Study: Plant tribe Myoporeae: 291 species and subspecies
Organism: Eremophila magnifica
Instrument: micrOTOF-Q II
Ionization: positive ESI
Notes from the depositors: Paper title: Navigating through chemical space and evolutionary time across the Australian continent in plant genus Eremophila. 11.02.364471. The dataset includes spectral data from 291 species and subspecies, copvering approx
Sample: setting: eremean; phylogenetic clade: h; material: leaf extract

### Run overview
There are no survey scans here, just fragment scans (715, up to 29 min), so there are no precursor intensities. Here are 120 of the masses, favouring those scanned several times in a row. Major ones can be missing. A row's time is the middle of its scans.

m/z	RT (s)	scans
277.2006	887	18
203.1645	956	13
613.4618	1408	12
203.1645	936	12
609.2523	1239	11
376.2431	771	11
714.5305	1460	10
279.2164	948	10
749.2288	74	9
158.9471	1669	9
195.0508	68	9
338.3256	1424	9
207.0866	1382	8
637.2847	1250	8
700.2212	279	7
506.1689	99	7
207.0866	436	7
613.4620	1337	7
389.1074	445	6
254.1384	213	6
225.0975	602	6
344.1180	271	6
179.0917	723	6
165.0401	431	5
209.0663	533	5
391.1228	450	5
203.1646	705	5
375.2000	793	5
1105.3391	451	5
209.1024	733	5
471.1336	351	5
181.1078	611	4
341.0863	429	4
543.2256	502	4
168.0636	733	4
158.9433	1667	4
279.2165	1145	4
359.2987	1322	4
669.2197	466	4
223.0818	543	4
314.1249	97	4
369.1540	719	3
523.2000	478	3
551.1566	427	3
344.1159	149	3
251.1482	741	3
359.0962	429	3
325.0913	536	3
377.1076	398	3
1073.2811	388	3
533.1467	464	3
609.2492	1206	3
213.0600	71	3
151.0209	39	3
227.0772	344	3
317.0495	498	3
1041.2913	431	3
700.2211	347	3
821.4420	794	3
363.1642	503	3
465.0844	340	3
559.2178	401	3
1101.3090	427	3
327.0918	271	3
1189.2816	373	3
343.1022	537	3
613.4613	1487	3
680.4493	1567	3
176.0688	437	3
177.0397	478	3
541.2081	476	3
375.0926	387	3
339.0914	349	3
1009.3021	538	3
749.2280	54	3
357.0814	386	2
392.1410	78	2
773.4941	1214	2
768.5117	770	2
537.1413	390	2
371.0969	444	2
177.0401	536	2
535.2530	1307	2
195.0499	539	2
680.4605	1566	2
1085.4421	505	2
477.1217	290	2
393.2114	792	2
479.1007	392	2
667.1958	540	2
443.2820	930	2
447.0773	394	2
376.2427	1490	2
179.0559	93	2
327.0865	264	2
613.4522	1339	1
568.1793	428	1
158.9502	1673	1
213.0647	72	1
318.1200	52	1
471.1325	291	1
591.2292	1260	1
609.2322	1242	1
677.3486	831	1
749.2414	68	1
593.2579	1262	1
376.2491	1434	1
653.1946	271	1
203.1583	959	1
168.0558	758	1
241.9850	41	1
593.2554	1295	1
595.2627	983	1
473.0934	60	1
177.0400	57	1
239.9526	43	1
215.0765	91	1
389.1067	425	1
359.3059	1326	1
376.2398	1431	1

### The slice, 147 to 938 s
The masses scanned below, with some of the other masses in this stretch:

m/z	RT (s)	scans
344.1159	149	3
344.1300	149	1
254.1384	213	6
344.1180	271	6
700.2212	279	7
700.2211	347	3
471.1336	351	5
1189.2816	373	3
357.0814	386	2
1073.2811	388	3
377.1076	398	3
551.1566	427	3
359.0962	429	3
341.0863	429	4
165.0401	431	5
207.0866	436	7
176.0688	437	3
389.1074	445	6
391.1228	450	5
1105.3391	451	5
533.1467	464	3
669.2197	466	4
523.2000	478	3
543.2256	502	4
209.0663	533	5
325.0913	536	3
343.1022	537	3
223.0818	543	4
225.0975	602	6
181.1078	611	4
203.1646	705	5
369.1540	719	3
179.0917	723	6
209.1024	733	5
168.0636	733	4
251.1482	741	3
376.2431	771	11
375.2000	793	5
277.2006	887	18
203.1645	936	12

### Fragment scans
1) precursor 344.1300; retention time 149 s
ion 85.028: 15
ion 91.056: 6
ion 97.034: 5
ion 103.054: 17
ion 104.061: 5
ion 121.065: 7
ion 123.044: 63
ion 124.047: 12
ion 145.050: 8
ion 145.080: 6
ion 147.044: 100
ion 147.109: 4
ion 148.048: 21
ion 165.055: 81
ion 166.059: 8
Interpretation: Ion C15H22NO8+, likely [M+NH4]+ of C15H18O8; structure open. This scan alone may not settle the call. Estimated probability 0.72.
Ranked candidates for C15H18O8 [M+NH4]+:
  Coumaroyl Hexoside, O=C(C=Cc1ccc(O)cc1)OC1OC(CO)C(O)C(O)C1O (4%)
  O=C(O)C=Cc1ccccc1OC1OC(CO)C(O)C(O)C1O (3%)
  O=C(C=Cc1ccccc1O)OC1OC(CO)C(O)C(O)C1O (3%)
  other (90%)
Assigned peaks:
  m/z 85.028 C4H5O2+
  m/z 91.056 C7H7+
  m/z 103.054 C8H7+
  m/z 121.065 C8H9O+
  m/z 123.044 C7H7O2+
  m/z 145.050 C6H9O4+
  m/z 147.044 C9H7O2+
  m/z 165.055 C9H9O3+

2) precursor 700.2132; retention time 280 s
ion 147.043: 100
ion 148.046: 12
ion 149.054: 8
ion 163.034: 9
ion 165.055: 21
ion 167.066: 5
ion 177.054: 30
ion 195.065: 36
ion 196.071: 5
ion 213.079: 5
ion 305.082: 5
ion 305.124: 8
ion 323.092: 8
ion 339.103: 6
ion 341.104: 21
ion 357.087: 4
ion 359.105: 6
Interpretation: Ion formula probably C34H38NO15+. Estimated probability 0.78.
Assigned peaks:
  m/z 147.043 C9H7O2+
  m/z 165.055 C9H9O3+
  m/z 177.054 C10H9O3+
  m/z 195.065 C10H11O4+
  m/z 305.082 C19H13O4+
  m/z 305.124 C13H21O8+
  m/z 323.092 C19H15O5+
  m/z 359.105 C26H15O2+

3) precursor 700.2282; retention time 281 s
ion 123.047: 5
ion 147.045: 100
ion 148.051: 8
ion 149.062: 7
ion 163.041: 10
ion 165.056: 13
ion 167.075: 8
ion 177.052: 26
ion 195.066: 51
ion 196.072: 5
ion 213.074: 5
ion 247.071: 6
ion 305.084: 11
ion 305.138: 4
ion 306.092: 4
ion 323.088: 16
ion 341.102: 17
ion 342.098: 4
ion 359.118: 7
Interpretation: Ion C34H38NO15+, likely [M+NH4]+ of C34H34O15; structure open. Estimated probability 0.76.
Ranked candidates for C34H34O15 [M+NH4]+:
  O=C(C=Cc1ccc(O)cc1)OCC1=CCC2C(C(=O)O)=COC(OC3OC(COC(=O)C=Cc4ccc(O)c(O)c4)C(O)C(O)C3O)C12 (in silico) (7%)
  C=C1C(OC(=O)C=Cc2ccc(O)cc2)CC2C(C(=O)O)=COC(OC3OC(COC(=O)C=Cc4ccc(O)c(O)c4)C(O)C(O)C3O)C12 (in silico) (4%)
  other (89%)
Assigned peaks:
  m/z 147.045 C9H7O2+
  m/z 165.056 C9H9O3+
  m/z 195.066 C10H11O4+
  m/z 213.074 C10H13O5+
  m/z 305.138 C17H21O5+
  m/z 306.092 C22H12NO+
  m/z 341.102 C19H17O6+
  m/z 342.098 C18H16NO6+
  m/z 359.118 C12H23O12+

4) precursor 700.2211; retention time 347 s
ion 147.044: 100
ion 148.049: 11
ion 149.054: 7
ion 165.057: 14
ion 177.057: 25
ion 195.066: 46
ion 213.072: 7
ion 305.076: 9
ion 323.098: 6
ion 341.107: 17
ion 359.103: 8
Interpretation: Ion formula probably C34H38NO15+. Estimated probability 0.78.
Assigned peaks:
  m/z 147.044 C9H7O2+
  m/z 195.066 C10H11O4+
  m/z 213.072 C17H9+
  m/z 323.098 C12H19O10+
  m/z 341.107 C12H21O11+
  m/z 359.103 C26H15O2+

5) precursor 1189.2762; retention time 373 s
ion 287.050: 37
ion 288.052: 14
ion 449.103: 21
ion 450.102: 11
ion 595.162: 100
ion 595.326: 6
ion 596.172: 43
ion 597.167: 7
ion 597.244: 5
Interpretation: Ion formula C60H53O26+; adduct and structure open. Another ion of the same compound would help confirm this. Much of the strong signal is not assigned to this ion.

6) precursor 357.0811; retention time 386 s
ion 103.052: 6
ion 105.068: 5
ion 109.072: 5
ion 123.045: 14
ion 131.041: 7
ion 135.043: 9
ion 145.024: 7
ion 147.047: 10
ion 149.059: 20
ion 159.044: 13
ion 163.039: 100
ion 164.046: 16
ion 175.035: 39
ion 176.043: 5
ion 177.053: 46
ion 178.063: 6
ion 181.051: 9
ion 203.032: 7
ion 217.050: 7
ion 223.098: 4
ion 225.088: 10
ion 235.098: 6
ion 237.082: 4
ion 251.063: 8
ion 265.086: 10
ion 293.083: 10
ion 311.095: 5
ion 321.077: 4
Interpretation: Ion formula probably C15H17O10+. Estimated probability 0.59.
Ranked candidates for C15H16O10 [M+H]+:
  Caffeoyl C1-glucuronide, O=C(C=Cc1ccc(O)c(O)c1)OC1OC(C(=O)O)C(O)C(O)C1O (14%)
  other (86%)
Assigned peaks:
  m/z 103.052 C8H7+
  m/z 105.068 C8H9+
  m/z 123.045 C7H7O2+
  m/z 135.043 C8H7O2+
  m/z 149.059 C9H9O2+
  m/z 159.044 C10H7O2+
  m/z 163.039 C9H7O3+
  m/z 177.053 C10H9O3+
  m/z 181.051 C9H9O4+
  m/z 203.032 C11H7O4+
  m/z 217.050 C12H9O4+
  m/z 223.098 C12H15O4+
  m/z 235.098 C13H15O4+

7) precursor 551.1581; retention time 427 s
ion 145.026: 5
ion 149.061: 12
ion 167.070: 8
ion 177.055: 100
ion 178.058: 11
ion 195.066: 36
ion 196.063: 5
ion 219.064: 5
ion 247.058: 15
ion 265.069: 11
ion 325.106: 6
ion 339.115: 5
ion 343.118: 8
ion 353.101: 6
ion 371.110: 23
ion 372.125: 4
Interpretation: Ion formula C22H31O16+; adduct and structure open. Another ion of the same compound would help confirm this. Estimated probability 0.93.
Assigned peaks:
  m/z 145.026 C9H5O2+
  m/z 149.061 C9H9O2+
  m/z 167.070 C9H11O3+
  m/z 177.055 C10H9O3+
  m/z 195.066 C10H11O4+
  m/z 219.064 C12H11O4+
  m/z 247.058 C13H11O5+
  m/z 265.069 C13H13O6+
  m/z 325.106 C19H17O5+
  m/z 343.118 C19H19O6+
  m/z 353.101 C20H17O6+
  m/z 371.110 C20H19O7+

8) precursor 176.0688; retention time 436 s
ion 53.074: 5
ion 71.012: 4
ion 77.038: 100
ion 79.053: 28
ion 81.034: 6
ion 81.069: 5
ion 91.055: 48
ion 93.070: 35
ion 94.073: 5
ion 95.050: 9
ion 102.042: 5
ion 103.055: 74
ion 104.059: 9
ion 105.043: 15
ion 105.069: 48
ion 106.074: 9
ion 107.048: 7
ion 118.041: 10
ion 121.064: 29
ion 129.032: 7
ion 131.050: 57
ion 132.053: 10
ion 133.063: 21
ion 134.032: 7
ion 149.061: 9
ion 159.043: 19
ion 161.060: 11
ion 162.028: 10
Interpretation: Ion formula probably C10H10NO2+. Estimated probability 0.81.
Assigned peaks:
  m/z 71.012 C3H3O2+
  m/z 77.038 C6H5+ (loss of C4H5NO2)
  m/z 79.053 C6H7+ (loss of C4H3NO2)
  m/z 81.034 C5H5O+ (loss of C5H5NO)
  m/z 91.055 C7H7+ (loss of C3H3NO2)
  m/z 93.070 C7H9+ (loss of C3HNO2)
  m/z 95.050 C6H7O+ (loss of C4H3NO)
  m/z 103.055 C8H7+ (loss of C2H3NO2)
  m/z 105.069 C8H9+ (loss of C2HNO2)
  m/z 107.048 C7H7O+ (loss of C3H3NO)
  m/z 121.064 C8H9O+ (loss of C2HNO)
  m/z 129.032 C9H5O+ (loss of CH5NO)
  m/z 131.050 C9H7O+ (loss of CH3NO)
  m/z 133.063 C9H9O+ (loss of HNCO)
  m/z 149.061 C9H9O2+ (loss of HCN)
  m/z 159.043 C10H7O2+ (loss of NH3)

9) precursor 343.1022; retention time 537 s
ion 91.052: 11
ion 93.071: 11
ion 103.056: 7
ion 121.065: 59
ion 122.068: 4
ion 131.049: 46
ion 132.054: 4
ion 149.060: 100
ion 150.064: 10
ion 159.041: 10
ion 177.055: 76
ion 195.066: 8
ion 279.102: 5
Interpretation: Ion formula probably C15H19O9+. Estimated probability 0.57.
Assigned peaks:
  m/z 93.071 C7H9+
  m/z 121.065 C8H9O+
  m/z 131.049 C9H7O+
  m/z 149.060 C9H9O2+
  m/z 177.055 C10H9O3+
  m/z 195.066 C10H11O4+

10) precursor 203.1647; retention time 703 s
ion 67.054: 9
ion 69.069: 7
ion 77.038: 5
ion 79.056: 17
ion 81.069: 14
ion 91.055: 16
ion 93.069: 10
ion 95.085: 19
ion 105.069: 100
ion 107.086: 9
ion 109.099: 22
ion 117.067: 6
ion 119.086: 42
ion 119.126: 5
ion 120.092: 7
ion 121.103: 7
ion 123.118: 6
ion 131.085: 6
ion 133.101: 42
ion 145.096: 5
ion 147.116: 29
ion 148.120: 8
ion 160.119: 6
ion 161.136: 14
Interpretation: Ion formula C11H23O3+; adduct and structure open. Estimated probability 0.97.
Assigned peaks:
  m/z 67.054 C5H7+
  m/z 69.069 C5H9+
  m/z 77.038 C6H5+
  m/z 79.056 C6H7+
  m/z 81.069 C6H9+
  m/z 91.055 C7H7+
  m/z 93.069 C7H9+
  m/z 95.085 C7H11+
  m/z 105.069 C8H9+
  m/z 107.086 C8H11+
  m/z 109.099 C8H13+
  m/z 119.086 C9H11+
  m/z 123.118 C9H15+
  m/z 133.101 C10H13+

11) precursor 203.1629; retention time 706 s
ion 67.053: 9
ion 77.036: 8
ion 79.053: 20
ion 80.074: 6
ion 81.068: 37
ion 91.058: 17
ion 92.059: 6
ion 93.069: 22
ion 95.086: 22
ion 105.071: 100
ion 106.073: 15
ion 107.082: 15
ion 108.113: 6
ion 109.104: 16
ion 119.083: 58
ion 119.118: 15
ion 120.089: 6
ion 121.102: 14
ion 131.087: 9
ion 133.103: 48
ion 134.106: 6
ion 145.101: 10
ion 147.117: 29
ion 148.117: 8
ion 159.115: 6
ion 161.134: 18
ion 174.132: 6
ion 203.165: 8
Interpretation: Ion formula C11H23O3+; adduct and structure open. Estimated probability 0.97.
Assigned peaks:
  m/z 67.053 C5H7+
  m/z 79.053 C6H7+
  m/z 81.068 C6H9+
  m/z 93.069 C7H9+
  m/z 95.086 C7H11+
  m/z 105.071 C8H9+
  m/z 121.102 C9H13+
  m/z 133.103 C10H13+
  m/z 203.165 C11H23O3+ precursor

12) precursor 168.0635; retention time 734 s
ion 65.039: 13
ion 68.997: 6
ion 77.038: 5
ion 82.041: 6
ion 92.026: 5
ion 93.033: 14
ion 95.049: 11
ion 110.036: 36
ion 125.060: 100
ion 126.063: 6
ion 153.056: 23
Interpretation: Ion formula probably C8H10NO3+. Estimated probability 0.58.
Assigned peaks:
  m/z 65.039 C5H5+
  m/z 68.997 C3HO2+ (loss of C5H9NO)
  m/z 77.038 C6H5+ (loss of C2H5NO3)
  m/z 93.033 C6H5O+ (loss of C2H5NO2)
  m/z 95.049 C6H7O+ (loss of C2H3NO2)
  m/z 125.060 C7H9O2+ (loss of HNCO)

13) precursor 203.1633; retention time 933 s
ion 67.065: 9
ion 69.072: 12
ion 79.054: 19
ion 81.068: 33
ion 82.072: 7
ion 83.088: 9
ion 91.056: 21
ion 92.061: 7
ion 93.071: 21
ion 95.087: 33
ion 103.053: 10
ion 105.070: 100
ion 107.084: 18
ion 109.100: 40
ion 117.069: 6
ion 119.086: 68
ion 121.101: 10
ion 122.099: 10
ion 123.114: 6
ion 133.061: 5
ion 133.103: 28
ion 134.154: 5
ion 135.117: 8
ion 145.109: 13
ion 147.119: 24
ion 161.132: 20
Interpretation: Ion formula C11H23O3+; adduct and structure open. Estimated probability 0.97.
Assigned peaks:
  m/z 79.054 C6H7+
  m/z 81.068 C6H9+
  m/z 91.056 C7H7+
  m/z 93.071 C7H9+
  m/z 95.087 C7H11+
  m/z 105.070 C8H9+
  m/z 107.084 C8H11+
  m/z 109.100 C8H13+
  m/z 119.086 C9H11+
  m/z 121.101 C9H13+
  m/z 135.117 C10H15+

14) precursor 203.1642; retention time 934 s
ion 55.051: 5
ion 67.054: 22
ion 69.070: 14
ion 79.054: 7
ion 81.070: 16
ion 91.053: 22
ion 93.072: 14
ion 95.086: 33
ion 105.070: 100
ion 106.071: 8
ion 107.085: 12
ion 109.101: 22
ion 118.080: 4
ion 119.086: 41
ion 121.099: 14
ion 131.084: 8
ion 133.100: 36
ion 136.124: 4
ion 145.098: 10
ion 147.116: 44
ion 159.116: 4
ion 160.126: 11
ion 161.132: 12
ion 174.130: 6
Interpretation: Ion formula C11H23O3+; adduct and structure open. Estimated probability 0.97.
Assigned peaks:
  m/z 67.054 C5H7+
  m/z 69.070 C5H9+
  m/z 79.054 C6H7+
  m/z 81.070 C6H9+
  m/z 91.053 C7H7+
  m/z 95.086 C7H11+
  m/z 105.070 C8H9+
  m/z 107.085 C8H11+
  m/z 109.101 C8H13+
  m/z 119.086 C9H11+
  m/z 133.100 C10H13+

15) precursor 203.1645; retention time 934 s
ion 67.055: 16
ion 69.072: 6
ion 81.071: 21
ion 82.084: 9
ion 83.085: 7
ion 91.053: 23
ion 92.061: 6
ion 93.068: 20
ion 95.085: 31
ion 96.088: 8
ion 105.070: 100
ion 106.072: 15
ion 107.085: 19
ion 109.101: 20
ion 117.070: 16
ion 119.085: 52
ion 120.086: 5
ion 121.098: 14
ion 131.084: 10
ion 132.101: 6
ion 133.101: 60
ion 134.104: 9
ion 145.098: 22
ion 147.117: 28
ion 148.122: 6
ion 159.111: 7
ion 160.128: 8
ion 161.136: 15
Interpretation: Ion formula C11H23O3+; adduct and structure open. Estimated probability 0.97.
Assigned peaks:
  m/z 67.055 C5H7+
  m/z 81.071 C6H9+
  m/z 83.085 C6H11+
  m/z 91.053 C7H7+
  m/z 95.085 C7H11+
  m/z 105.070 C8H9+
  m/z 107.085 C8H11+
  m/z 109.101 C8H13+
  m/z 119.085 C9H11+
  m/z 133.101 C10H13+

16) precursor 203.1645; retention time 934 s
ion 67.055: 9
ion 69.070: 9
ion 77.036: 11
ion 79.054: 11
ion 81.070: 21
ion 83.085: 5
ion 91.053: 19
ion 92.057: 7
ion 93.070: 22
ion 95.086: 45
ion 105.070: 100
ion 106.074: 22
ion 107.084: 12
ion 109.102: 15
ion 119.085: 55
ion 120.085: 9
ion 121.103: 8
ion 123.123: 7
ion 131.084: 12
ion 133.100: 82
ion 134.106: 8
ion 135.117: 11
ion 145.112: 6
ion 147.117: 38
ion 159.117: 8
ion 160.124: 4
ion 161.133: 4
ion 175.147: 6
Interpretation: Ion formula C11H23O3+; adduct and structure open. Estimated probability 0.97.
Assigned peaks:
  m/z 67.055 C5H7+
  m/z 69.070 C5H9+
  m/z 79.054 C6H7+
  m/z 81.070 C6H9+
  m/z 83.085 C6H11+
  m/z 91.053 C7H7+
  m/z 93.070 C7H9+
  m/z 95.086 C7H11+
  m/z 105.070 C8H9+
  m/z 107.084 C8H11+
  m/z 109.102 C8H13+
  m/z 119.085 C9H11+
  m/z 121.103 C9H13+
  m/z 133.100 C10H13+
  m/z 135.117 C10H15+

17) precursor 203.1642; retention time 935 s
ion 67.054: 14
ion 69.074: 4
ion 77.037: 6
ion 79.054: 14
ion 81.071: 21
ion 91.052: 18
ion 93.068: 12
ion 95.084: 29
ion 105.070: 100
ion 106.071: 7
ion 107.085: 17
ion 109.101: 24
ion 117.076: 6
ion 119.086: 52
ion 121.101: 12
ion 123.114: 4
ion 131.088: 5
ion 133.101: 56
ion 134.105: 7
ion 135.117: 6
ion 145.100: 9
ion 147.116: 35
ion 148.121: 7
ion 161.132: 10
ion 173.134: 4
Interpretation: Ion formula C11H23O3+; adduct and structure open. Estimated probability 0.97.
Assigned peaks:
  m/z 67.054 C5H7+
  m/z 77.037 C6H5+
  m/z 79.054 C6H7+
  m/z 81.071 C6H9+
  m/z 93.068 C7H9+
  m/z 95.084 C7H11+
  m/z 105.070 C8H9+
  m/z 107.085 C8H11+
  m/z 109.101 C8H13+
  m/z 119.086 C9H11+
  m/z 121.101 C9H13+
  m/z 133.101 C10H13+
  m/z 135.117 C10H15+

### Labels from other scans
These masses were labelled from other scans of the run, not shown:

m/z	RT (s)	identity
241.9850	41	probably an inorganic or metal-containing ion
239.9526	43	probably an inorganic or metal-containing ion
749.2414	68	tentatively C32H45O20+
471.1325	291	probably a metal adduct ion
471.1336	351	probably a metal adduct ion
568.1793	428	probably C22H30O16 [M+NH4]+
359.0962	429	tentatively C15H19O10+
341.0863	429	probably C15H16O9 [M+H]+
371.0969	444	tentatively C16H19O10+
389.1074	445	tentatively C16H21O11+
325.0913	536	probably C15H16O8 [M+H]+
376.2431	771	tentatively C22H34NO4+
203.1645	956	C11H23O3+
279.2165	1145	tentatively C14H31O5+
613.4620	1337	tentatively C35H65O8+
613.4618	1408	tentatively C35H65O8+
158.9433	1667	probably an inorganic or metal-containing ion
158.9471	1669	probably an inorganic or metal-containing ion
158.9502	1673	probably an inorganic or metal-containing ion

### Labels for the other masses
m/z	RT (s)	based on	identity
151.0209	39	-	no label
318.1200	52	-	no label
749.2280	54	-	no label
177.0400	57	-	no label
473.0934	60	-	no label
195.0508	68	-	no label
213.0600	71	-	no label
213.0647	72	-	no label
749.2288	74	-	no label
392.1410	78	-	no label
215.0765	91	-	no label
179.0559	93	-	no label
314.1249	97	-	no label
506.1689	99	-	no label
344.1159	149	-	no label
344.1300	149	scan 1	probably C15H18O8 [M+NH4]+
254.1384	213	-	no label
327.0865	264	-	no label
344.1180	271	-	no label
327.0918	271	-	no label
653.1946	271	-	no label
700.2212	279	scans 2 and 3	probably C34H34O15 [M+NH4]+
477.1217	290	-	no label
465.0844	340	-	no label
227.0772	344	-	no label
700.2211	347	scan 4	tentatively C34H38NO15+
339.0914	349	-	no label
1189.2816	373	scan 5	probably C60H53O26+ (the spectrum may be mixed)
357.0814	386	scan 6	tentatively C15H17O10+
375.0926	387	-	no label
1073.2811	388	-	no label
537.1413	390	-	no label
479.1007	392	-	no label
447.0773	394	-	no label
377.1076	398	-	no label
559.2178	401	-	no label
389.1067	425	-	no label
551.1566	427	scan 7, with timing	probably [M+H]+ of the molecule that gives 568.1793 (C22H30O16)
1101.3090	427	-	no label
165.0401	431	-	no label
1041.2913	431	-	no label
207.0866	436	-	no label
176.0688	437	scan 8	tentatively C10H10NO2+
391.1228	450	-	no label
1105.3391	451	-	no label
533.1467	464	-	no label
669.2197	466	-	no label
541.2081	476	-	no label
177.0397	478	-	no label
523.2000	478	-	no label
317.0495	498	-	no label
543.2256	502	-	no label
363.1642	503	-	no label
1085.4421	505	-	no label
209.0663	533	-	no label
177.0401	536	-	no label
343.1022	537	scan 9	tentatively C15H19O9+
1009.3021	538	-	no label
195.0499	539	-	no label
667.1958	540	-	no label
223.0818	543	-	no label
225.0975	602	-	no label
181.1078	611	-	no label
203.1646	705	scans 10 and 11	C11H23O3+
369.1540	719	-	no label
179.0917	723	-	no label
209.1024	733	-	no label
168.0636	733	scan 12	tentatively C8H10NO3+
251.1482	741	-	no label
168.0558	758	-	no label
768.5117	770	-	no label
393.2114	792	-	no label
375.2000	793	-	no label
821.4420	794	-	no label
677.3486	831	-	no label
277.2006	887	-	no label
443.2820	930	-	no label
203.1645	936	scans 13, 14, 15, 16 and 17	C11H23O3+
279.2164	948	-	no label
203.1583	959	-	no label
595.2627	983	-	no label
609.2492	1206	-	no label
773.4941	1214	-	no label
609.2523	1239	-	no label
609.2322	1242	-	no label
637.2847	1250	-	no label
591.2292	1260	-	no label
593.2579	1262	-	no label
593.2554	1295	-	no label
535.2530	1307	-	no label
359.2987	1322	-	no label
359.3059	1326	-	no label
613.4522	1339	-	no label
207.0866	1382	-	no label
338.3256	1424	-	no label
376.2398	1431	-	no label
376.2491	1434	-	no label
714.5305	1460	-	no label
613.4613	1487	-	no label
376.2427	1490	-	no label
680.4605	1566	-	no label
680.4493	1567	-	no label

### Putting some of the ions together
- At 428 s, 2 masses probably come from one molecule, C22H30O16: 568.1793 [M+NH4]+ and 551.1566 [M+H]+.